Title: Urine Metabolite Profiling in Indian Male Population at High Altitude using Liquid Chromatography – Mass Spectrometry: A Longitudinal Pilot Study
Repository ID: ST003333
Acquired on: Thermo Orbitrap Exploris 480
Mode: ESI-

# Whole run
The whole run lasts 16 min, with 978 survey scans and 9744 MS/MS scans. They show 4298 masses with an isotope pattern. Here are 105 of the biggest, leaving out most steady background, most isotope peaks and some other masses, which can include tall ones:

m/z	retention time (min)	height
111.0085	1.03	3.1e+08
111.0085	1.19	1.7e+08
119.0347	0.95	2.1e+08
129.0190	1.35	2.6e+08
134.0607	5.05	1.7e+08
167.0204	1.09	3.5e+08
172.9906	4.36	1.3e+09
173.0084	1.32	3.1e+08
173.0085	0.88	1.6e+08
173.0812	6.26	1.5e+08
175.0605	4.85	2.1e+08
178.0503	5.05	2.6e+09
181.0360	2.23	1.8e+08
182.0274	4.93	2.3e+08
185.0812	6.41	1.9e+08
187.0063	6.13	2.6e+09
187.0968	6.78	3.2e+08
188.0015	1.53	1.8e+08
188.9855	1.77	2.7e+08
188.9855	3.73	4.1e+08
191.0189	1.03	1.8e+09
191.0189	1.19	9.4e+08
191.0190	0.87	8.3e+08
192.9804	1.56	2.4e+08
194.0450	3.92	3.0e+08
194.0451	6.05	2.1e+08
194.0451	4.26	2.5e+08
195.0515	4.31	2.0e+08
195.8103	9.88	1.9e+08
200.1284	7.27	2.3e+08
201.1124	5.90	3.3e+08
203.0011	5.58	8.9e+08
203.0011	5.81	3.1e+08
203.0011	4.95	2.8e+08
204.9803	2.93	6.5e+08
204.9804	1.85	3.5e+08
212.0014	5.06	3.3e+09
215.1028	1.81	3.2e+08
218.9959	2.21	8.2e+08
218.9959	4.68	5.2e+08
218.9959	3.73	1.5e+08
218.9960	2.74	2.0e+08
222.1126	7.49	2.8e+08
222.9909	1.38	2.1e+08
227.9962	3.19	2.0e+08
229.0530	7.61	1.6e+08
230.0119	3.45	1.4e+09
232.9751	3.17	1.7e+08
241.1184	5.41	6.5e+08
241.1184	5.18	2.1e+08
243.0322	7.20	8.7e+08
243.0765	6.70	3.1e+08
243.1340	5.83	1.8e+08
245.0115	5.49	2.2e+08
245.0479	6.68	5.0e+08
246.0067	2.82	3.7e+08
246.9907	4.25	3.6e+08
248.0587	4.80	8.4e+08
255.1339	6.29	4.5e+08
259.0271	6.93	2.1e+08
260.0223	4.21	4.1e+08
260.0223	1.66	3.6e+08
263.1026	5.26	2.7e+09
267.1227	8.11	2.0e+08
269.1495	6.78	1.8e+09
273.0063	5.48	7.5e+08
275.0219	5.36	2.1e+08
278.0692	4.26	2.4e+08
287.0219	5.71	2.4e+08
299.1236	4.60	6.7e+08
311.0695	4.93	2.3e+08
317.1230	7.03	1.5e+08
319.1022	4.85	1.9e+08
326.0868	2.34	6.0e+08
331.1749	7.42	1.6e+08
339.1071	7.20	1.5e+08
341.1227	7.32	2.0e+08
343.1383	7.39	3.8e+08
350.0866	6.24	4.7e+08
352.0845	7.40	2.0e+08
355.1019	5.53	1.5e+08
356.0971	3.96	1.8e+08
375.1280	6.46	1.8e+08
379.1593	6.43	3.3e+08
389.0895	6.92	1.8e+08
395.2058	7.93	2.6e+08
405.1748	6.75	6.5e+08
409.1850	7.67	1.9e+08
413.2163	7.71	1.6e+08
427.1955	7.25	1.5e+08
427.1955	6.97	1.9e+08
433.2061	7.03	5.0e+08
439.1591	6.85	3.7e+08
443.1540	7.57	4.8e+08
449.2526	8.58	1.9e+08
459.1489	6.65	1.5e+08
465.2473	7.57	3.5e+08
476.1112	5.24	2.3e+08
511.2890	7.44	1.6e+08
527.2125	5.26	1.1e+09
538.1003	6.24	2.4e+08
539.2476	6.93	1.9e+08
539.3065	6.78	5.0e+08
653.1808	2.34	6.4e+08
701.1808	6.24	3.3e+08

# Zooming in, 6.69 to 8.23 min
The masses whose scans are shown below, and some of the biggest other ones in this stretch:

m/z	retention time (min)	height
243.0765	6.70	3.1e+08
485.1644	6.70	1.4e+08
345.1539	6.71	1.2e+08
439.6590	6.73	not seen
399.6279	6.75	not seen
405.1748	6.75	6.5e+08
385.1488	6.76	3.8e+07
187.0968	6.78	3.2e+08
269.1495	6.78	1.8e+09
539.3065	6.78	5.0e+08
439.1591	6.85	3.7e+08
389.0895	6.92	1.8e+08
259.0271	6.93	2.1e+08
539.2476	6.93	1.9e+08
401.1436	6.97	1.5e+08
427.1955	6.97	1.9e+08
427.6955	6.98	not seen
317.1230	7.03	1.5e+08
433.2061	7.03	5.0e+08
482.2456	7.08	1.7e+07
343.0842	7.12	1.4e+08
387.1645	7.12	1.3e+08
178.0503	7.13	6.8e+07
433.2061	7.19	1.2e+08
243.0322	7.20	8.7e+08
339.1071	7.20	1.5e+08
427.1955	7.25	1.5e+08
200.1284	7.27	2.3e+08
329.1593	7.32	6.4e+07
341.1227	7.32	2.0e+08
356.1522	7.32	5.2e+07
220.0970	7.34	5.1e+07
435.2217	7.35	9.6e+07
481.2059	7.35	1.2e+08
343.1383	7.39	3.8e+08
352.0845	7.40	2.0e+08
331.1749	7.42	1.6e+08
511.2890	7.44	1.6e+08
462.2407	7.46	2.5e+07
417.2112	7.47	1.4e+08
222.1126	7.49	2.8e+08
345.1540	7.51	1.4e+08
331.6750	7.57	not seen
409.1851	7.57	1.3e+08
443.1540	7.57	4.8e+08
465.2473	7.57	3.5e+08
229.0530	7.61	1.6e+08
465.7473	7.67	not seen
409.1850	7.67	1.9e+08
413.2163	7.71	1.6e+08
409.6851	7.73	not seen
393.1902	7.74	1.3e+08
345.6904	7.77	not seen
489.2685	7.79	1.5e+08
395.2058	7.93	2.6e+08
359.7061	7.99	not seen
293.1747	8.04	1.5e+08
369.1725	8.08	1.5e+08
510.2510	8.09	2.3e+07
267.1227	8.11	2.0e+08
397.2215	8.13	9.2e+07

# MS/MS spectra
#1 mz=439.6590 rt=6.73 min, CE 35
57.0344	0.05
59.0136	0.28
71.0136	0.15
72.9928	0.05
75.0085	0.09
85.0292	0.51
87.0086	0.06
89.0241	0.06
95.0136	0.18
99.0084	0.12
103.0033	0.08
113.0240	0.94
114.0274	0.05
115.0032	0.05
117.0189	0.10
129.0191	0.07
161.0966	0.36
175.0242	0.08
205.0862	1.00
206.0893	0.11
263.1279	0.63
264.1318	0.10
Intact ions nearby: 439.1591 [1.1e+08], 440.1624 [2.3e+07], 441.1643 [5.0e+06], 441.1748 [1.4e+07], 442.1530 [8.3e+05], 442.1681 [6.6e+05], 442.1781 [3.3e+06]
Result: Low-mass fragments fit 129.0191 C5H5O4-, 117.0189 C4H5O4-, 113.0240 C5H5O3-, 103.0033 C3H3O4-, 99.0084 C4H3O3-, 95.0136 C5H3O2-, 89.0241 C3H5O3-, 87.0086 C3H3O3-, 85.0292 C4H5O2-, 75.0085 C2H3O3-, 72.9928 C2HO3-, 71.0136 C3H3O2-, 59.0136 C2H3O2-. No formula scored well. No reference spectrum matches.

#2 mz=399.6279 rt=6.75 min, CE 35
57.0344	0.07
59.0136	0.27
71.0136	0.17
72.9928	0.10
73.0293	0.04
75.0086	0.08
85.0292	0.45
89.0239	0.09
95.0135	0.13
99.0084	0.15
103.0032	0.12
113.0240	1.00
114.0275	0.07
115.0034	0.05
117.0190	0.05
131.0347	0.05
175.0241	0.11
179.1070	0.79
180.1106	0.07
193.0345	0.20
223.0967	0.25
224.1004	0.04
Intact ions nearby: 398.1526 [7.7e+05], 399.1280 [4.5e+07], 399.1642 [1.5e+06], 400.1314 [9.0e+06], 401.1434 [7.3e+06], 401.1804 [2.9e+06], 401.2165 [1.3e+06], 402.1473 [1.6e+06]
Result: Low-mass fragments fit 131.0347 C5H7O4-, 113.0240 C5H5O3-, 103.0032 C3H3O4-, 99.0084 C4H3O3-, 95.0135 C5H3O2-, 89.0239 C3H5O3-, 85.0292 C4H5O2-, 75.0086 C2H3O3-, 72.9928 C2HO3-, 71.0136 C3H3O2-, 59.0136 C2H3O2-, 57.0344 C3H5O-. No formula scored well. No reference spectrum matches.

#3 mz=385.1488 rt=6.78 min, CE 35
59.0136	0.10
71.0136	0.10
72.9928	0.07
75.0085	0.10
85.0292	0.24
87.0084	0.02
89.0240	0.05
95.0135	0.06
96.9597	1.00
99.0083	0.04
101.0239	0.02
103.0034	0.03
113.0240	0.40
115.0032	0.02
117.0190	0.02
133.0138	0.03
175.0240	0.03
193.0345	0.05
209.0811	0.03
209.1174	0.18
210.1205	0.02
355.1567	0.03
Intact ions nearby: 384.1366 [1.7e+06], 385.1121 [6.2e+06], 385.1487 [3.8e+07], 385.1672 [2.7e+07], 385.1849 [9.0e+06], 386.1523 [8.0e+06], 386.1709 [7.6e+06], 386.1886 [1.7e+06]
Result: Likely formula C18H26O9 ([M-H]-, ion C18H25O9-). The spectrum may be mixed.

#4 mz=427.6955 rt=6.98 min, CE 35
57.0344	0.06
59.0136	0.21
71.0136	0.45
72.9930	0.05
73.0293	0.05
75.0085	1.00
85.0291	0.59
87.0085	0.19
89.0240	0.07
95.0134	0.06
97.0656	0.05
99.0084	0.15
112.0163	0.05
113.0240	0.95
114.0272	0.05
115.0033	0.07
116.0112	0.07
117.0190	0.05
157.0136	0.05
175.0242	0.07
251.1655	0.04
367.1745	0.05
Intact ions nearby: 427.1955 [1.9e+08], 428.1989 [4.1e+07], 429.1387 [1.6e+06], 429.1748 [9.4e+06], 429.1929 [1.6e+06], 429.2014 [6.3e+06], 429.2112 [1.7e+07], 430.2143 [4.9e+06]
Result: Low-mass fragments fit 157.0136 C6H5O5-, 115.0033 C4H3O4-, 113.0240 C5H5O3-, 99.0084 C4H3O3-, 97.0656 C6H9O-, 95.0134 C5H3O2-, 89.0240 C3H5O3-, 87.0085 C3H3O3-, 85.0291 C4H5O2-, 75.0085 C2H3O3-, 71.0136 C3H3O2-, 59.0136 C2H3O2-, 57.0344 C3H5O-. No formula scored well. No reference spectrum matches.

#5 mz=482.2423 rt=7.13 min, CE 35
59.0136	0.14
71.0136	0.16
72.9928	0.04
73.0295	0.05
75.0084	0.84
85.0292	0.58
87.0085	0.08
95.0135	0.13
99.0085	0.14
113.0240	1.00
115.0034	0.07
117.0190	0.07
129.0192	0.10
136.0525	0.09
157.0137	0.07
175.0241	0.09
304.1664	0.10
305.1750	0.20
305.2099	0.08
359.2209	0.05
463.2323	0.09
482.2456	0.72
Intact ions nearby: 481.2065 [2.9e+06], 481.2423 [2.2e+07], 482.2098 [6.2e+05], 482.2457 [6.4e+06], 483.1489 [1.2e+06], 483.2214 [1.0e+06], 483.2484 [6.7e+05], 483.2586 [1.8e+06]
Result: Tentative formulas, best first: C21H42NO7P2- 0.83. Top candidate: [M-H]- of C21H43NO7P2. Under C21H42NO7P2-: assigned ions: 305.1750 C18H25O4-, 304.1664 C14H27NO4P-, 129.0192 C5H5O4-, 117.0190 C4H5O4-, 115.0034 C4H3O4-, 113.0240 C5H5O3-, 99.0085 C4H3O3-, 95.0135 C5H3O2-, 87.0085 C3H3O3-, 85.0292 C4H5O2-, 75.0084 C2H3O3-, 73.0295 C3H5O2-, 72.9928 C2HO3-, 71.0136 C3H3O2-, 59.0136 C2H3O2-. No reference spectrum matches.

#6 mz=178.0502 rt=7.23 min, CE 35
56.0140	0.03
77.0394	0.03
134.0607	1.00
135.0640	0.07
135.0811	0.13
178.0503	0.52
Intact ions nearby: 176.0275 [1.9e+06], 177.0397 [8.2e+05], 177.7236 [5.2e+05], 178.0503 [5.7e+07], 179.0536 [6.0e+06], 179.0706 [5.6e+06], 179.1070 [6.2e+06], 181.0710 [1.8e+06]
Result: Best ion formula, uncertain: C9H8NO3-. This spectrum alone may not be enough to confirm it.
Fragment ions:
- 134.0607 = C8H8NO- loss of CO2
- 178.0503 = C9H8NO3- precursor

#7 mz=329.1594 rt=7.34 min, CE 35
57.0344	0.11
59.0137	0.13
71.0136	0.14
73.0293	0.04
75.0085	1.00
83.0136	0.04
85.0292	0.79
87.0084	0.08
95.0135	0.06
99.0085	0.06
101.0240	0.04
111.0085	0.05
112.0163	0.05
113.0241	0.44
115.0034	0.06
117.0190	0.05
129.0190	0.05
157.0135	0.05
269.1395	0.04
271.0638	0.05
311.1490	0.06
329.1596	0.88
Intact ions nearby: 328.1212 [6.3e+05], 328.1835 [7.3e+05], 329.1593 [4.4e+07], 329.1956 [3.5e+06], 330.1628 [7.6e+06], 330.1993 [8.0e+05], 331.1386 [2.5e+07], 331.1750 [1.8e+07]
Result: Ion formula C16H25O7-; adduct and structure open. Likely class: Organooxygen compounds.
Fragment ions:
- 57.0344 = C3H5O-
- 59.0137 = C2H3O2-
- 71.0136 = C3H3O2-
- 75.0085 = C2H3O3-
- 85.0292 = C4H5O2-
- 87.0084 = C3H3O3-
- 95.0135 = C5H3O2-
- 99.0085 = C4H3O3-
- 111.0085 = C5H3O3-
- 113.0241 = C5H5O3-
- 115.0034 = C4H3O4-
- 117.0190 = C4H5O4-
- 129.0190 = C5H5O4-
- 157.0135 = C6H5O5-
- 311.1490 = C16H23O6- loss of H2O
- 329.1596 = C16H25O7- precursor

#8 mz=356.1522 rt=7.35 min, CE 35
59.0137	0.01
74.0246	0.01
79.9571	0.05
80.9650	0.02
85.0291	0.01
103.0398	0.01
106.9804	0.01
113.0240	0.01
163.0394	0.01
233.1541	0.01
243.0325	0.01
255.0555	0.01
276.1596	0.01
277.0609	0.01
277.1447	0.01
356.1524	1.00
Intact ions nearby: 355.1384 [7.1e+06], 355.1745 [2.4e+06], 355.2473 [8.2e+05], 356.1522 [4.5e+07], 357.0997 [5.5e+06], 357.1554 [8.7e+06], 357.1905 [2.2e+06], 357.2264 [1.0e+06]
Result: Best ion formula, uncertain: C17H26NO5S-.
Fragment ions:
- 59.0137 = C2H3O2-
- 74.0246 = C2H4NO2-
- 80.9650 = HO3S-
- 85.0291 = C4H5O2-
- 103.0398 = C4H7O3-
- 106.9804 = C2H3O3S-
- 113.0240 = C5H5O3-
- 163.0394 = C9H7O3-
- 233.1541 = C15H21O2-
- 243.0325 = C10H11O5S-
- 255.0555 = C11H13NO4S-•
- 276.1596 = C16H22NO3- loss of CH4O2S
- 356.1524 = C17H26NO5S- precursor

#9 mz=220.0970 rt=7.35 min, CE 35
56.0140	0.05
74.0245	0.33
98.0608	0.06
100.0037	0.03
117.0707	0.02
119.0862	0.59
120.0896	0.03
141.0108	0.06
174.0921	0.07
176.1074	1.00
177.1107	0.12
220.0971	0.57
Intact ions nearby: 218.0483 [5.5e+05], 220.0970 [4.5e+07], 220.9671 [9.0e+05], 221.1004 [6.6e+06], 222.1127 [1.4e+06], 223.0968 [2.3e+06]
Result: Ion formula C12H14NO3-; adduct and structure open.
Fragment ions:
- 56.0140 = C2H2NO-
- 74.0245 = C2H4NO2-
- 98.0608 = C5H8NO-
- 119.0862 = C9H11-
- 174.0921 = C11H12NO- loss of CH2O2
- 176.1074 = C11H14NO- loss of CO2
- 220.0971 = C12H14NO3- precursor

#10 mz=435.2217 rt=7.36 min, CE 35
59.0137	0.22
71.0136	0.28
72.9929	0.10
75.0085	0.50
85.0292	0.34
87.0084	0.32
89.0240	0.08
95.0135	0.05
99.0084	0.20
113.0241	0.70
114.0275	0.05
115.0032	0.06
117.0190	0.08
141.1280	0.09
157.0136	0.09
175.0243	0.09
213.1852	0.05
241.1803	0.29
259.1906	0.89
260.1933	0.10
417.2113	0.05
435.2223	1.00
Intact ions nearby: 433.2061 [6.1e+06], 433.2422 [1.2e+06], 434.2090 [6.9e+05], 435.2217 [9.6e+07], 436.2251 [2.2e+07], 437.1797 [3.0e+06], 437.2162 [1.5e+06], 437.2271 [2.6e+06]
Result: Likely formula C20H36O10 ([M-H]-, ion C20H35O10-).
Fragment ions:
- 59.0137 = C2H3O2-
- 71.0136 = C3H3O2-
- 72.9929 = C2HO3-
- 75.0085 = C2H3O3-
- 85.0292 = C4H5O2-
- 87.0084 = C3H3O3-
- 89.0240 = C3H5O3-
- 95.0135 = C5H3O2-
- 99.0084 = C4H3O3-
- 113.0241 = C5H5O3-
- 115.0032 = C4H3O4-
- 117.0190 = C4H5O4-
- 141.1280 = C9H17O-
- 157.0136 = C6H5O5-
- 175.0243 = C6H7O6-
- 213.1852 = C13H25O2-
- 241.1803 = C14H25O3-
- 259.1906 = C14H27O4-
- 417.2113 = C20H33O9- loss of H2O
- 435.2223 = C20H35O10- precursor

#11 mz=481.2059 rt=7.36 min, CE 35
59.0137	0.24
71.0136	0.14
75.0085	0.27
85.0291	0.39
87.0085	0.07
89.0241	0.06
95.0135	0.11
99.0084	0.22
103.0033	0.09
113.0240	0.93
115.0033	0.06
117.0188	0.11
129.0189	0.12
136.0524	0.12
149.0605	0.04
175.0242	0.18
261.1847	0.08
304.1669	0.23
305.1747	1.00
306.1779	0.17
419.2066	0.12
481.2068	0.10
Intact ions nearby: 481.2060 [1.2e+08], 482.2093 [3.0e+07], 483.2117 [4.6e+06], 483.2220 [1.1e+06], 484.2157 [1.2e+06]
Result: Level 3: related to the [M-H]- ion of estriol 3-glucuronide, CC12CCC3c4ccc(OC5OC(C(=O)O)C(O)C(O)C5O)cc4CCC3C1CC(O)C2O, with +H2O (+18.0106 Da). 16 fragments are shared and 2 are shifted. Ion formula C24H33O10-. Probably water added: a hydrated form, or a less dehydrated ion of the same compound; the site is not known. The scaffold is a hypothesis.
Fragment ions:
- 59.0137 = C2H3O2-
- 71.0136 = C3H3O2-
- 75.0085 = C2H3O3-
- 85.0291 = C4H5O2-
- 87.0085 = C3H3O3-
- 89.0241 = C3H5O3-
- 95.0135 = C5H3O2-
- 99.0084 = C4H3O3-
- 103.0033 = C3H3O4-
- 113.0240 = C5H5O3-
- 115.0033 = C4H3O4-
- 117.0188 = C4H5O4-
- 129.0189 = C5H5O4-
- 175.0242 = C6H7O6-
- 305.1747 = C18H25O4-
- 481.2068 = C24H33O10- precursor

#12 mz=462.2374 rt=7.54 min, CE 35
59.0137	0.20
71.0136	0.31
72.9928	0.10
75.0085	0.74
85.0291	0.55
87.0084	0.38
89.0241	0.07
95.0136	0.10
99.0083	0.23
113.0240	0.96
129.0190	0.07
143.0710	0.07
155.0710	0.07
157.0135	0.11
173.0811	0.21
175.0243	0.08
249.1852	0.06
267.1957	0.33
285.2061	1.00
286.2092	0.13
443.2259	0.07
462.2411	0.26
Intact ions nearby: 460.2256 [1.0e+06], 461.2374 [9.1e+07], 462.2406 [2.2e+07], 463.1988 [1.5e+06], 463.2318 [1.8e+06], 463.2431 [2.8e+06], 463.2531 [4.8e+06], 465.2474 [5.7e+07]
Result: Low-mass fragments fit 173.0811 C8H13O4-, 157.0135 C6H5O5-, 155.0710 C8H11O3-, 143.0710 C7H11O3-, 129.0190 C5H5O4-, 113.0240 C5H5O3-, 99.0083 C4H3O3-, 95.0136 C5H3O2-, 89.0241 C3H5O3-, 87.0084 C3H3O3-, 85.0291 C4H5O2-, 75.0085 C2H3O3-, 72.9928 C2HO3-, 71.0136 C3H3O2-, 59.0137 C2H3O2-. Tentative formulas, best first: C18H42NO8P2- 0.39; C27H32N3O4- 0.12. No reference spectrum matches.

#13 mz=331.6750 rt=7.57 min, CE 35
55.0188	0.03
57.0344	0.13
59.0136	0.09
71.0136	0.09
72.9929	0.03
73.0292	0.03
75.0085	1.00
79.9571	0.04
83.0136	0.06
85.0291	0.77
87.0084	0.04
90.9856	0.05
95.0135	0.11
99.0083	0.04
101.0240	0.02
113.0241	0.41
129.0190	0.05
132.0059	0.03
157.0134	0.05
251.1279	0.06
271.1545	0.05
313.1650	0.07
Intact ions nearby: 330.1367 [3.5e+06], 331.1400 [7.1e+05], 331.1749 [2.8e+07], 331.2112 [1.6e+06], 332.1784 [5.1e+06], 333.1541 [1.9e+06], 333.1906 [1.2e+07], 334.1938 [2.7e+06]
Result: Low-mass fragments fit 129.0190 C5H5O4-, 113.0241 C5H5O3-, 95.0135 C5H3O2-, 85.0291 C4H5O2-, 83.0136 C4H3O2-, 75.0085 C2H3O3-, 71.0136 C3H3O2-, 59.0136 C2H3O2-, 57.0344 C3H5O-. No formula scored well. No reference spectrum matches.

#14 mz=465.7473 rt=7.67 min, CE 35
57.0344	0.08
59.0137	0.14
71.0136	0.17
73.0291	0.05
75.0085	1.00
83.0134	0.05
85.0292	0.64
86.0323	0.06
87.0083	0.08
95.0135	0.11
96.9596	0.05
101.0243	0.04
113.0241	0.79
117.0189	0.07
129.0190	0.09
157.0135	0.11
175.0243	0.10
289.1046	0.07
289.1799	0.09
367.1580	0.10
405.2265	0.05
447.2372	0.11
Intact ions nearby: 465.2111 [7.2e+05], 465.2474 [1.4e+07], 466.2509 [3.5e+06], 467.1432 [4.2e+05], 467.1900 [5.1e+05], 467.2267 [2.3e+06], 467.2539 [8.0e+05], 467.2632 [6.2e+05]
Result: Low-mass fragments fit 157.0135 C6H5O5-, 129.0190 C5H5O4-, 117.0189 C4H5O4-, 113.0241 C5H5O3-, 95.0135 C5H3O2-, 87.0083 C3H3O3-, 85.0292 C4H5O2-, 75.0085 C2H3O3-, 73.0291 C3H5O2-, 71.0136 C3H3O2-, 59.0137 C2H3O2-, 57.0344 C3H5O-. No formula scored well. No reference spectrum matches.

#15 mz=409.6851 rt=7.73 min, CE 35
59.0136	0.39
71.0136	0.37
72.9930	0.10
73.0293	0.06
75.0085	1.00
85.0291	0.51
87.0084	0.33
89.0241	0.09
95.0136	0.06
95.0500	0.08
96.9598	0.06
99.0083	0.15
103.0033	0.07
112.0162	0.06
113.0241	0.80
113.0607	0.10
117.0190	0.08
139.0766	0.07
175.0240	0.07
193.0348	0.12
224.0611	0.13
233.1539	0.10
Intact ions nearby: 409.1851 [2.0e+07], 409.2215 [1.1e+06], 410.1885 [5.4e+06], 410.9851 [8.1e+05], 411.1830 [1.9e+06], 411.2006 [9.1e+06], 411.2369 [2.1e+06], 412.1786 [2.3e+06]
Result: Low-mass fragments fit 117.0190 C4H5O4-, 113.0607 C6H9O2-, 113.0241 C5H5O3-, 103.0033 C3H3O4-, 99.0083 C4H3O3-, 95.0500 C6H7O-, 95.0136 C5H3O2-, 89.0241 C3H5O3-, 87.0084 C3H3O3-, 85.0291 C4H5O2-, 75.0085 C2H3O3-, 73.0293 C3H5O2-, 72.9930 C2HO3-, 71.0136 C3H3O2-, 59.0136 C2H3O2-. No formula scored well. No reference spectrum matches.

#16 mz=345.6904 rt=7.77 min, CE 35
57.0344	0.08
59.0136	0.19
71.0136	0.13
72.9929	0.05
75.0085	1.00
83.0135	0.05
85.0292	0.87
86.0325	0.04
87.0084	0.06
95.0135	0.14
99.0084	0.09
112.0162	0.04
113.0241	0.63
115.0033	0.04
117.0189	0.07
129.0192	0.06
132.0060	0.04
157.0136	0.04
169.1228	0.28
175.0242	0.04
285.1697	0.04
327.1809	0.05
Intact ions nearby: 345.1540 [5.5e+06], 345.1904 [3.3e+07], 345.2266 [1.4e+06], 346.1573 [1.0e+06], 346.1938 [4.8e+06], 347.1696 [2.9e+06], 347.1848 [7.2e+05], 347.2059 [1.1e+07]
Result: Low-mass fragments fit 129.0192 C5H5O4-, 117.0189 C4H5O4-, 113.0241 C5H5O3-, 99.0084 C4H3O3-, 95.0135 C5H3O2-, 87.0084 C3H3O3-, 85.0292 C4H5O2-, 75.0085 C2H3O3-, 72.9929 C2HO3-, 71.0136 C3H3O2-, 59.0136 C2H3O2-, 57.0344 C3H5O-. No formula scored well. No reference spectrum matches.

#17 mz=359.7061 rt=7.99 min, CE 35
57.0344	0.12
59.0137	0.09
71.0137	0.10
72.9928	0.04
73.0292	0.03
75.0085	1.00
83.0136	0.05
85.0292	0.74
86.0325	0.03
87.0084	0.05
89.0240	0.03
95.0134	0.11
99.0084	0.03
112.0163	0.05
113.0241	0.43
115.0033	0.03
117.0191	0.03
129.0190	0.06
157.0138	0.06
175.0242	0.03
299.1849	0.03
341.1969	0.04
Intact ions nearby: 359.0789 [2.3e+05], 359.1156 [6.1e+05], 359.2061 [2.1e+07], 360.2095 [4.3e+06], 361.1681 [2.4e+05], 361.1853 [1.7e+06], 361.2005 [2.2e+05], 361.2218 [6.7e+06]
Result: Low-mass fragments fit 157.0138 C6H5O5-, 129.0190 C5H5O4-, 113.0241 C5H5O3-, 95.0134 C5H3O2-, 87.0084 C3H3O3-, 85.0292 C4H5O2-, 75.0085 C2H3O3-, 71.0137 C3H3O2-, 59.0137 C2H3O2-, 57.0344 C3H5O-. No formula scored well. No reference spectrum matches.

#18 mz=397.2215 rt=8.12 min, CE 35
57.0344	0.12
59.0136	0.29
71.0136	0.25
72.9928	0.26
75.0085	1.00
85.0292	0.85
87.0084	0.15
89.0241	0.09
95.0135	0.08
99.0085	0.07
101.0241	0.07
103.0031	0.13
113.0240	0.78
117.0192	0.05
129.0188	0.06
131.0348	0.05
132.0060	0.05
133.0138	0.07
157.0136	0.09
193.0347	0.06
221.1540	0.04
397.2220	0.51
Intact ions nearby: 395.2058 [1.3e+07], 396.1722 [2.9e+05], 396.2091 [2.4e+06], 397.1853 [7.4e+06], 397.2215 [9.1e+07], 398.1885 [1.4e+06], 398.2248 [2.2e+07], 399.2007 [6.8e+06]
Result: Likely formula C21H34O7 ([M-H]-, ion C21H33O7-).
Fragment ions:
- 57.0344 = C3H5O-
- 59.0136 = C2H3O2-
- 71.0136 = C3H3O2-
- 72.9928 = C2HO3-
- 75.0085 = C2H3O3-
- 85.0292 = C4H5O2-
- 87.0084 = C3H3O3-
- 89.0241 = C3H5O3-
- 95.0135 = C5H3O2-
- 99.0085 = C4H3O3-
- 101.0241 = C4H5O3-
- 103.0031 = C3H3O4-
- 113.0240 = C5H5O3-
- 117.0192 = C4H5O4-
- 129.0188 = C5H5O4-
- 131.0348 = C5H7O4-
- 133.0138 = C4H5O5-
- 157.0136 = C6H5O5-
- 193.0347 = C6H9O7-
- 221.1540 = C14H21O2-
- 397.2220 = C21H33O7- precursor
Candidates for C21H34O7 [M-H]-, with the chance of each:
- CC1=CC(OC2OC(C(=O)O)C(O)C(O)C2O)C2C(C)CCC(C(C)C)C2C1 (0.09)
- CC(C)=CCCC(C)=CCCC(C)=CCOC1OC(C(=O)O)C(O)C(O)C1O (0.04)
- other (0.87)

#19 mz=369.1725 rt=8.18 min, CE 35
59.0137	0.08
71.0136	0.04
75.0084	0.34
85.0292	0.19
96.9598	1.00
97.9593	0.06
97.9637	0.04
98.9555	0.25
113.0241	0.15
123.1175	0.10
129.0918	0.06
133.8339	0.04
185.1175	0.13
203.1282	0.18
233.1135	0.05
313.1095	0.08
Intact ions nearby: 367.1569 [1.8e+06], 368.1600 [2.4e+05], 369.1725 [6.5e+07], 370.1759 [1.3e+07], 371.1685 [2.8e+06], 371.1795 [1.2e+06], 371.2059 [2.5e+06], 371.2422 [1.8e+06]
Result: Tentatively epiandrosterone sulfate, CC12CCC3C(CCC4CC(OS(=O)(=O)O)CCC43C)C1CCC2=O (C19H30O5S, [M-H]-).
Fragment ions:
- 59.0137 = C2H3O2-
- 71.0136 = C3H3O2-
- 75.0084 = C2H3O3-
- 85.0292 = C4H5O2-
- 96.9598 = HO4S-
- 113.0241 = C5H5O3-
- 123.1175 = C9H15-
- 129.0918 = C7H13O2-
- 185.1175 = C10H17O3-
- 203.1282 = C10H19O4-
- 313.1095 = C15H21O5S- loss of C4H8
Candidates for C19H30O5S [M-H]-, with the chance of each:
- epiandrosterone sulfate, CC12CCC3C(CCC4CC(OS(=O)(=O)O)CCC43C)C1CCC2=O (0.58)
- 4-androsten-3beta,17beta-diol 17-sulfate, CC12CCC(O)C=C1CCC1C2CCC2(C)C(OS(=O)(=O)O)CCC12 (0.15)
- other (0.27)

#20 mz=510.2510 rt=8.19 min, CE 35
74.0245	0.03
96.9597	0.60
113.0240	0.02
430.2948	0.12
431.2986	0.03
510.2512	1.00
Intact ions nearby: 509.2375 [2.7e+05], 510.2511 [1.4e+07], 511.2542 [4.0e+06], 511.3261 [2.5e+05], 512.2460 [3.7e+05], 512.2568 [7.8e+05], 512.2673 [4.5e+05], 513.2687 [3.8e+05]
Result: Likely formula C26H41NO7S ([M-H]-, ion C26H40NO7S-).
Fragment ions:
- 74.0245 = C2H4NO2-
- 96.9597 = HO4S-
- 430.2948 = C26H40NO4- loss of SO3
- 510.2512 = C26H40NO7S- precursor
Candidates for C26H41NO7S [M-H]-, with the chance of each:
- CC(CCC(=O)NCC(=O)O)C1CCC2C3CC=C4CC(OS(=O)(=O)O)CCC4(C)C3CCC12C (0.49)
- other (0.51)

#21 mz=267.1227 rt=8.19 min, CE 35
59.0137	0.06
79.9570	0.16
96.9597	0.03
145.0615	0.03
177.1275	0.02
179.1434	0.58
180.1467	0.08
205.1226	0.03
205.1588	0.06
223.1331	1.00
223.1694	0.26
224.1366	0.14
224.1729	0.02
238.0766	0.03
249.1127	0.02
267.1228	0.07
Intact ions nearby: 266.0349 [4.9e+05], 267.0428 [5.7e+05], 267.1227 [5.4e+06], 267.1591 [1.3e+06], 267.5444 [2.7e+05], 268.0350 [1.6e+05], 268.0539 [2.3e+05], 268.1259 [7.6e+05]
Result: Best ion formula, uncertain: C14H19O5-. This spectrum alone may not be enough to confirm it.
Fragment ions:
- 59.0137 = C2H3O2-
- 179.1434 = C12H19O- loss of C2O4
- 223.1331 = C13H19O3- loss of CO2
- 267.1228 = C14H19O5- precursor

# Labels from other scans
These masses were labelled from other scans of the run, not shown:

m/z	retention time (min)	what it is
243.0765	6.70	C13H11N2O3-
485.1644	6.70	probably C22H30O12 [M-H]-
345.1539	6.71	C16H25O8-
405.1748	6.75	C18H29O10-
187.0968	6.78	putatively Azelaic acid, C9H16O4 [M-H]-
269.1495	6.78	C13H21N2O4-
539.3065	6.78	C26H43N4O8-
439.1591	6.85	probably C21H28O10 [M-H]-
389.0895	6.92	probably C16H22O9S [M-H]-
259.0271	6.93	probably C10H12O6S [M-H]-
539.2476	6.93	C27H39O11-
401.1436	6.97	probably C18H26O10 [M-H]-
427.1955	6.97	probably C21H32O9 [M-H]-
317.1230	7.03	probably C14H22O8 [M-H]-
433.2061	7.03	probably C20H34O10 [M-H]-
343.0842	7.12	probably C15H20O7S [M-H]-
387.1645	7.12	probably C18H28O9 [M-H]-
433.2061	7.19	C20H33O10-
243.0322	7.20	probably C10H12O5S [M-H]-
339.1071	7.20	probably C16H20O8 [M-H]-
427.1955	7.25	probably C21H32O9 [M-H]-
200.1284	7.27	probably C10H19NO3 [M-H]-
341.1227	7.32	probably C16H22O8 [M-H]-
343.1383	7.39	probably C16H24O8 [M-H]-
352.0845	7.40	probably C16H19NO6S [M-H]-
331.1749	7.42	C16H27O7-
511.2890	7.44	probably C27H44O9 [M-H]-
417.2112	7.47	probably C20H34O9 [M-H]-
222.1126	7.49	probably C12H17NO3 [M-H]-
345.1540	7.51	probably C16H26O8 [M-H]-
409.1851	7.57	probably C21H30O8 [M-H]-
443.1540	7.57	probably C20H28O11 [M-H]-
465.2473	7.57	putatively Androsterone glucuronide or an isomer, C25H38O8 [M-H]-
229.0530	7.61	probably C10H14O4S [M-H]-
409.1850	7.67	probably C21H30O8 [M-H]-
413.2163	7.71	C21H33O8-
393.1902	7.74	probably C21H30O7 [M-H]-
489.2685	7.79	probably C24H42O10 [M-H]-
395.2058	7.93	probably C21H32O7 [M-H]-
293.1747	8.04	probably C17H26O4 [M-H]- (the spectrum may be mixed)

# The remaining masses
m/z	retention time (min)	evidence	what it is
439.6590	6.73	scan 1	unassigned
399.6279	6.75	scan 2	unassigned
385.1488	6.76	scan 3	probably C18H26O9 [M-H]- (the spectrum may be mixed)
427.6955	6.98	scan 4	unassigned
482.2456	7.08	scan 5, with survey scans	probably an isotope peak of 481.2423
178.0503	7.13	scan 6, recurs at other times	tentatively C9H8NO3- (perhaps background, or a peak's tail)
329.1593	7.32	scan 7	C16H25O7-
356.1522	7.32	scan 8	tentatively C17H26NO5S-
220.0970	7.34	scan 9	C12H14NO3-
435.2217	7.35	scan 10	probably C20H36O10 [M-H]-
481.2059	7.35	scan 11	C24H33O10-
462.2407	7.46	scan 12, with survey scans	probably an isotope peak of 461.2373
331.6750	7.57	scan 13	unassigned
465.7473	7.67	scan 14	unassigned
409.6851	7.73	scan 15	unassigned
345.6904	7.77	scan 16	unassigned
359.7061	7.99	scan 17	unassigned
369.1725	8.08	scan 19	tentatively epiandrosterone sulfate, C19H30O5S [M-H]-
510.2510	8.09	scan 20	probably C26H41NO7S [M-H]-
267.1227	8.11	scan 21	tentatively C14H19O5-
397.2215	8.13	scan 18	probably C21H34O7 [M-H]-